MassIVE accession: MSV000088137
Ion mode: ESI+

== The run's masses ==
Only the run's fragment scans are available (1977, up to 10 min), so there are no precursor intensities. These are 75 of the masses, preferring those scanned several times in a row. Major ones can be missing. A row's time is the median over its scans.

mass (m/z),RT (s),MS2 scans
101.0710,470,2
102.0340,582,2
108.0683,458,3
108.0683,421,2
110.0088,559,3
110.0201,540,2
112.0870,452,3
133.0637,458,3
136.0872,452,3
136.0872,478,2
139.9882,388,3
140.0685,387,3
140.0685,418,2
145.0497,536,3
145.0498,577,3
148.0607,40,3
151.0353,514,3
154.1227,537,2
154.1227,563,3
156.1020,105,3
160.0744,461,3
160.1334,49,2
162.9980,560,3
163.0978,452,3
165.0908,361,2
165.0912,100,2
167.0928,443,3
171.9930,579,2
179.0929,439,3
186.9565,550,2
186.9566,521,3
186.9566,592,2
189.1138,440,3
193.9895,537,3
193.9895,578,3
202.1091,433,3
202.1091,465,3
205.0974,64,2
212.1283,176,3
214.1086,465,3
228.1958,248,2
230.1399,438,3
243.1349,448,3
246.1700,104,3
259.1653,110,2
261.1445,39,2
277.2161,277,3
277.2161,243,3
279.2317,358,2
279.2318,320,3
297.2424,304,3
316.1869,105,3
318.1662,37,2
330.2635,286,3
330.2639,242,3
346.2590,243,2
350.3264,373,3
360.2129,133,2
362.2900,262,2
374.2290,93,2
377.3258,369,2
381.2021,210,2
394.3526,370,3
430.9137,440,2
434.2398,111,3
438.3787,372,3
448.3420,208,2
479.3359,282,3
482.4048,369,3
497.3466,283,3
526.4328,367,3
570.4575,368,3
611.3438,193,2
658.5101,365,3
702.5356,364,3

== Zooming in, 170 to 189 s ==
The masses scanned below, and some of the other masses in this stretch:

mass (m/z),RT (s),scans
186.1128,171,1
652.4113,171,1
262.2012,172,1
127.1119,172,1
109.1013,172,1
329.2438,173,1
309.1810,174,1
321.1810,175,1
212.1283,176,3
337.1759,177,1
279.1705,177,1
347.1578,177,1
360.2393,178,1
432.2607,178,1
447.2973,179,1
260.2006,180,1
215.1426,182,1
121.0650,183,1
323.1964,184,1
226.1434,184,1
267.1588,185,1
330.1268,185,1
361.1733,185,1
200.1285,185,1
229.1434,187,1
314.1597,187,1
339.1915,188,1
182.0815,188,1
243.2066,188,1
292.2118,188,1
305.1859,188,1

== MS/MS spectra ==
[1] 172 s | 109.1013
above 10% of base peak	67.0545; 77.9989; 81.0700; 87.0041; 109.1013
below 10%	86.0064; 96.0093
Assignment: The ion is C8H13+. This scan alone may not settle the call. Much of the strong signal is not assigned to this ion.

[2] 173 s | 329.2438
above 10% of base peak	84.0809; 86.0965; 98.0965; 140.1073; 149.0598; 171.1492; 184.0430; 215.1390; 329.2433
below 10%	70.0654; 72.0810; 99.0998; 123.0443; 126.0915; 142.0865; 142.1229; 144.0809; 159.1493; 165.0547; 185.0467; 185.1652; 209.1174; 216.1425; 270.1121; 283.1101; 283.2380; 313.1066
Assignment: Ion formula probably C17H33N2O4+.
Assigned peaks:
329.2433 precursor
283.2380 C16H31N2O2+ (loss of CH2O2)
215.1390 C10H19N2O3+
185.1652 C10H21N2O+
171.1492 C9H19N2O+
165.0547 C9H9O3+
159.1493 C8H19N2O+
149.0598 C9H9O2+
144.0809 C10H10N+
142.1229 C8H16NO+
142.0865 C7H12NO2+
140.1073 C8H14NO+
126.0915 C7H12NO+
123.0443 C7H7O2+
98.0965 C6H12N+
86.0965 C5H12N+
84.0809 C5H10N+
72.0810 C4H10N+
70.0654 C4H8N+

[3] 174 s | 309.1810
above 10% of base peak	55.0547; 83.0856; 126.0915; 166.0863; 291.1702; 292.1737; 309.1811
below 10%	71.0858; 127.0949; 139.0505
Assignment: The ion is C16H25N2O4+. This scan alone may not settle the call.
Assigned peaks:
309.1811 precursor
291.1702 C16H23N2O3+ (loss of H2O)
166.0863 C9H12NO2+
139.0505 C6H7N2O2+
126.0915 C7H12NO+
83.0856 C6H11+
71.0858 C5H11+
55.0547 C4H7+

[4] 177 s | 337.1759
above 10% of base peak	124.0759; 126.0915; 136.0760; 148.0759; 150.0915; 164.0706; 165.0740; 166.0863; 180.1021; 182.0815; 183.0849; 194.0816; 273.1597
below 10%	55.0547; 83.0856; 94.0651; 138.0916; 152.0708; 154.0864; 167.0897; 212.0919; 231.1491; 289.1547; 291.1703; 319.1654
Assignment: Ion C17H25N2O5+, likely [M+H]+ of C17H24N2O5; structure open.
Assigned peaks:
319.1654 C17H23N2O4+ (loss of H2O)
291.1703 C16H23N2O3+ (loss of CH2O2)
289.1547 C16H21N2O3+ (loss of CH4O2)
273.1597 C16H21N2O2+ (loss of CH2O2 + H2O)
231.1491 C14H19N2O+
212.0919 C10H14NO4+
194.0816 C10H12NO3+
182.0815 C9H12NO3+
180.1021 C10H14NO2+
166.0863 C9H12NO2+
164.0706 C9H10NO2+
154.0864 C8H12NO2+
152.0708 C8H10NO2+
150.0915 C9H12NO+
148.0759 C9H10NO+
138.0916 C8H12NO+
136.0760 C8H10NO+
126.0915 C7H12NO+
124.0759 C7H10NO+
94.0651 C6H8N+
83.0856 C6H11+
55.0547 C4H7+

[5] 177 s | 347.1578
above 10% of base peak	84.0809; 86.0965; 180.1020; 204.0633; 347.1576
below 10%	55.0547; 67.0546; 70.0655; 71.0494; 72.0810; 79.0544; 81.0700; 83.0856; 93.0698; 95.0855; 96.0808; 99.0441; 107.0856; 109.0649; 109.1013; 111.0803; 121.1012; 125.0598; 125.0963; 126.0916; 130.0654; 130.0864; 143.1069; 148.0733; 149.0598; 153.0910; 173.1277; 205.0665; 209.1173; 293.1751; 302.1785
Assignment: The ion is C16H24N2NaO5+. This ion alone may not settle the call.
Assigned peaks:
347.1576 precursor
209.1173 C12H17O3+
204.0633 C9H11NNaO3+
180.1020 C10H14NO2+
173.1277 C8H17N2O2+
153.0910 C9H13O2+
149.0598 C9H9O2+
148.0733 C7H11NNaO+
143.1069 C8H15O2+
130.0864 C6H12NO2+
130.0654 C9H8N+
126.0916 C7H12NO+
125.0963 C8H13O+
125.0598 C7H9O2+
121.1012 C9H13+
111.0803 C7H11O+
109.1013 C8H13+
109.0649 C7H9O+
107.0856 C8H11+
99.0441 C5H7O2+
96.0808 C6H10N+
95.0855 C7H11+
93.0698 C7H9+
86.0965 C5H12N+
84.0809 C5H10N+
83.0856 C6H11+
81.0700 C6H9+
79.0544 C6H7+
72.0810 C4H10N+
71.0494 C4H7O+
70.0655 C4H8N+
67.0546 C5H7+
55.0547 C4H7+

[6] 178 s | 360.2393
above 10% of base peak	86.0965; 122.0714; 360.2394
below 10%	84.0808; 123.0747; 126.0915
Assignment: [M+H]+ of C19H29N5O2: Gepirone, CC1(C)CC(=O)N(CCCCN2CCN(c3ncccn3)CC2)C(=O)C1.
Candidates for C19H29N5O2 [M+H]+, with the chance of each:
Gepirone, CC1(C)CC(=O)N(CCCCN2CCN(c3ncccn3)CC2)C(=O)C1 100%
not listed 0%
Assigned peaks:
360.2394 precursor
126.0915 C7H12NO+
122.0714 C6H8N3+
86.0965 C5H12N+
84.0808 C5H10N+ tetrahydropyridinium (piperidine type)

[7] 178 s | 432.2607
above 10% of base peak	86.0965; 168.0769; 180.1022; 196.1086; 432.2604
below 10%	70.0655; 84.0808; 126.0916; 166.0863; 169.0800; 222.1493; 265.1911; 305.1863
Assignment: Tentatively COc1nc(N2CCN(CCCCN3C(=O)CC4(CCCC4)CC3=O)CC2)ncc1O (C22H33N5O4, [M+H]+).
Candidates for C22H33N5O4 [M+H]+, with the chance of each:
COc1nc(N2CCN(CCCCN3C(=O)CC4(CCCC4)CC3=O)CC2)ncc1O 53%
not listed 47%
Assigned peaks:
432.2604 precursor
305.1863 C17H25N2O3+
265.1911 C15H25N2O2+
222.1493 C13H20NO2+
196.1086 C9H14N3O2+
180.1022 C10H14NO2+
168.0769 C7H10N3O2+
166.0863 C9H12NO2+
126.0916 C7H12NO+
86.0965 C5H12N+
84.0808 C5H10N+
70.0655 C4H8N+

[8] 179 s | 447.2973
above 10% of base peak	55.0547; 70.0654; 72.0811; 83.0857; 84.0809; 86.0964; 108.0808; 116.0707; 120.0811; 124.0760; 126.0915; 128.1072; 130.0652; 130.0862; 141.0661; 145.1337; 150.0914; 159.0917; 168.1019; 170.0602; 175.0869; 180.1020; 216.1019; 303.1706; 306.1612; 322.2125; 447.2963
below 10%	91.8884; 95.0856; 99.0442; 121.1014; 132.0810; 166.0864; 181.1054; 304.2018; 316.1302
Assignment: Fragments with one fitting formula: 166.0864 C9H12NO2+, 159.0917 C10H11N2+, 150.0914 C9H12NO+, 145.1337 C7H17N2O+, 141.0661 C6H9N2O2+, 132.0810 C9H10N+, 130.0862 C6H12NO2+, 130.0652 C9H8N+, 128.1072 C7H14NO+, 126.0915 C7H12NO+, 124.0760 C7H10NO+, 121.1014 C9H13+, 120.0811 C8H10N+, 116.0707 C5H10NO2+, 108.0808 C7H10N+, 99.0442 C5H7O2+, 95.0856 C7H11+, 86.0964 C5H12N+, 84.0809 C5H10N+, 83.0857 C6H11+, 72.0811 C4H10N+, 70.0654 C4H8N+, 55.0547 C4H7+. Commonly read as 159.0917 (tryptophan immonium), 130.0652 (indole methylene), 120.0811 (phenylalanine immonium), though other structures fit. Tentative formulas, best first: C24H39N4O4+, score 0.14. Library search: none.

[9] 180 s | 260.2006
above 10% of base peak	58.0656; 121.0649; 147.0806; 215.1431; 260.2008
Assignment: The ion is C17H26NO+.
Assigned peaks:
260.2008 precursor
215.1431 C15H19O+ (loss of C2H7N)
147.0806 C10H11O+
121.0649 C8H9O+
58.0656 C3H8N+

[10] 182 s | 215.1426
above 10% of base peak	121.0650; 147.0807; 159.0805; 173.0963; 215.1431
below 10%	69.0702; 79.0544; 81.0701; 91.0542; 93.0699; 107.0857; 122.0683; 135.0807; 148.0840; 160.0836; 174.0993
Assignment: The ion is C15H19O+.
Assigned peaks:
215.1431 precursor
173.0963 C12H13O+ (loss of C3H6)
159.0805 C11H11O+ (loss of C4H8)
147.0807 C10H11O+ (loss of C5H8)
135.0807 C9H11O+ (loss of C6H8)
121.0650 C8H9O+ (loss of C7H10)
107.0857 C8H11+
93.0699 C7H9+
91.0542 C7H7+
81.0701 C6H9+
79.0544 C6H7+
69.0702 C5H9+

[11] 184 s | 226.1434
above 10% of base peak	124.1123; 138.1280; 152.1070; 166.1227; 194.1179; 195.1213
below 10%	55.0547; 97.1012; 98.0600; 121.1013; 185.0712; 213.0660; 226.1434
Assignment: Ion C12H20NO3+, likely [M+H]+ of C12H19NO3; structure open.
Assigned peaks:
226.1434 precursor
194.1179 C11H16NO2+ (loss of CH4O)
166.1227 C10H16NO+ (loss of C2H4O2)
152.1070 C9H14NO+ (loss of C3H6O2)
138.1280 C9H16N+ (loss of C3H4O3)
124.1123 C8H14N+
121.1013 C9H13+
98.0600 C5H8NO+
97.1012 C7H13+
55.0547 C4H7+

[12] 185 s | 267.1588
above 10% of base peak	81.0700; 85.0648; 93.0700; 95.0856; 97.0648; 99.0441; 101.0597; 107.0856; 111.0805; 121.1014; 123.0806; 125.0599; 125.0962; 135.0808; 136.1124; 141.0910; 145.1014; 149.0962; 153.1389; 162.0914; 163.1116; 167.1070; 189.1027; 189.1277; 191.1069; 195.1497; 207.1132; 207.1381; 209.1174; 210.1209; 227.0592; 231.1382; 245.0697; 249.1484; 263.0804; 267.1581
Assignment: Ion C15H23O4+, likely [M+H]+ of C15H22O4; structure open.
Assigned peaks:
267.1581 precursor
249.1484 C15H21O3+ (loss of H2O)
231.1382 C15H19O2+ (loss of 2 H2O)
209.1174 C12H17O3+ (loss of C3H6O)
207.1381 C13H19O2+ (loss of C2H4O2)
191.1069 C12H15O2+ (loss of C3H8O2)
189.1277 C13H17O+ (loss of C2H6O3)
167.1070 C10H15O2+
163.1116 C11H15O+
149.0962 C10H13O+
145.1014 C11H13+
141.0910 C8H13O2+
135.0808 C9H11O+
125.0962 C8H13O+
125.0599 C7H9O2+
123.0806 C8H11O+
121.1014 C9H13+
111.0805 C7H11O+
107.0856 C8H11+
101.0597 C5H9O2+
99.0441 C5H7O2+
97.0648 C6H9O+
95.0856 C7H11+
93.0700 C7H9+
85.0648 C5H9O+
81.0700 C6H9+

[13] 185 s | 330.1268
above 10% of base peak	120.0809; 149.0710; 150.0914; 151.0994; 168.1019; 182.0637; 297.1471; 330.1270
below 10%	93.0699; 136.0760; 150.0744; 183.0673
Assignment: Putatively Ufiprazole (C17H19N3O2S, [M+H]+): COc1ccc2nc(SCc3ncc(C)c(OC)c3C)[nH]c2c1.
Assigned peaks:
330.1270 precursor
297.1471 C17H19N3O2+•
182.0637 C9H12NOS+ (piece *SCc1ncc(C)c(OC)c1C)
168.1019 C9H14NO2+
151.0994 C9H13NO+•
150.0914 C9H12NO+ (piece *Cc1ncc(C)c(OC)c1C)
149.0710 C8H9N2O+ (piece *c1nc2ccc(OC)cc2[nH]1)
136.0760 C8H10NO+ (piece *c1ncc(C)c(OC)c1C)
120.0809 C8H10N+

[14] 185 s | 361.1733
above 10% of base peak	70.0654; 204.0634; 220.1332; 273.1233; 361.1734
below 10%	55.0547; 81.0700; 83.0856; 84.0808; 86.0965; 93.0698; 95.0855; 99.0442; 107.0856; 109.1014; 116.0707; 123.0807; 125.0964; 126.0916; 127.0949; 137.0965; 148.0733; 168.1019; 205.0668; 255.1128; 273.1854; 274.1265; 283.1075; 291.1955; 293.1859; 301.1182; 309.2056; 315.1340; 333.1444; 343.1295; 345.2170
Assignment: Fragments with one fitting formula: 137.0965 C9H13O+, 126.0916 C7H12NO+, 125.0964 C8H13O+, 123.0807 C8H11O+, 109.1014 C8H13+, 99.0442 C5H7O2+, 95.0855 C7H11+, 93.0698 C7H9+, 86.0965 C5H12N+, 84.0808 C5H10N+, 83.0856 C6H11+, 81.0700 C6H9+, 70.0654 C4H8N+, 55.0547 C4H7+. Commonly read as 70.0654 (proline immonium), though other structures fit. Formula: undetermined. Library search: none.

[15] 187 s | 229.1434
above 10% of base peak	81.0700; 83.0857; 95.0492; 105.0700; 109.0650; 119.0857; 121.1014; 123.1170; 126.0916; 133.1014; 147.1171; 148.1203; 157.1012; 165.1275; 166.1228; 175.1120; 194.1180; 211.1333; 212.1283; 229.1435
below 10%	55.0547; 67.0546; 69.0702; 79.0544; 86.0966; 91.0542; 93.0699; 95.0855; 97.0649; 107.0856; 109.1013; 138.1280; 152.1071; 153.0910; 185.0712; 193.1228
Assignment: Tentatively the lipid FA 12:2;O2 (C12H20O4, [M+H]+).
Assigned peaks:
229.1435 precursor
211.1333 C12H19O3+ (loss of H2O)
193.1228 C12H17O2+ (loss of 2 H2O)
175.1120 C12H15O+ (loss of 3 H2O)
165.1275 C11H17O+ (loss of CH2O2 + H2O)
157.1012 C12H13+
153.0910 C9H13O2+ (loss of C3H8O2)
147.1171 C11H15+
133.1014 C10H13+
123.1170 C9H15+
121.1014 C9H13+
119.0857 C9H11+
109.1013 C8H13+
109.0650 C7H9O+
107.0856 C8H11+
105.0700 C8H9+
97.0649 C6H9O+
95.0855 C7H11+
95.0492 C6H7O+
93.0699 C7H9+
91.0542 C7H7+
83.0857 C6H11+
81.0700 C6H9+
79.0544 C6H7+
69.0702 C5H9+
67.0546 C5H7+
55.0547 C4H7+

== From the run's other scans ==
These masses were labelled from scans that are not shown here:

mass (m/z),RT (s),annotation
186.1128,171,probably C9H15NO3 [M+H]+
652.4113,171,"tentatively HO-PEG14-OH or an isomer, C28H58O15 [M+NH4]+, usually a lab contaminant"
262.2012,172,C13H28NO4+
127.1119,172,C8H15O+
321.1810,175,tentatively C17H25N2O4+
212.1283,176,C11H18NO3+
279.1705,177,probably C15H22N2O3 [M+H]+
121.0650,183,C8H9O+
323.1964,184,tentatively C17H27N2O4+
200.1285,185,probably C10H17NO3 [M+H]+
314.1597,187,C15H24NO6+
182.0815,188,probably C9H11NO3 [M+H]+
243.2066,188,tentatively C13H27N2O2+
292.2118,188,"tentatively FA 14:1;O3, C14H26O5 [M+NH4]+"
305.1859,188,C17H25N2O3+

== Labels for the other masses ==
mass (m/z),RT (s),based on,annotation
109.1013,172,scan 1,probably C8H13+ (the spectrum may be mixed)
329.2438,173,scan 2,tentatively C17H33N2O4+
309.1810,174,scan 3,probably C16H25N2O4+
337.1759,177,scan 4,probably C17H24N2O5 [M+H]+
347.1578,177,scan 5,probably C16H24N2NaO5+
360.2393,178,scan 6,"Gepirone, C19H29N5O2 [M+H]+"
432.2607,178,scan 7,"tentatively COc1nc(N2CCN(CCCCN3C(=O)CC4(CCCC4)CC3=O)CC2)ncc1O, C22H33N5O4 [M+H]+"
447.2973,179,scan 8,unassigned
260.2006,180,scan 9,C17H26NO+
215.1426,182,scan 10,C15H19O+
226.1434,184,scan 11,probably C12H19NO3 [M+H]+
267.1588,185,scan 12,probably C15H22O4 [M+H]+
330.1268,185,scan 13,"putatively Ufiprazole, C17H19N3O2S [M+H]+"
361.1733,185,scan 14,unassigned
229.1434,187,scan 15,"tentatively FA 12:2;O2, C12H20O4 [M+H]+"
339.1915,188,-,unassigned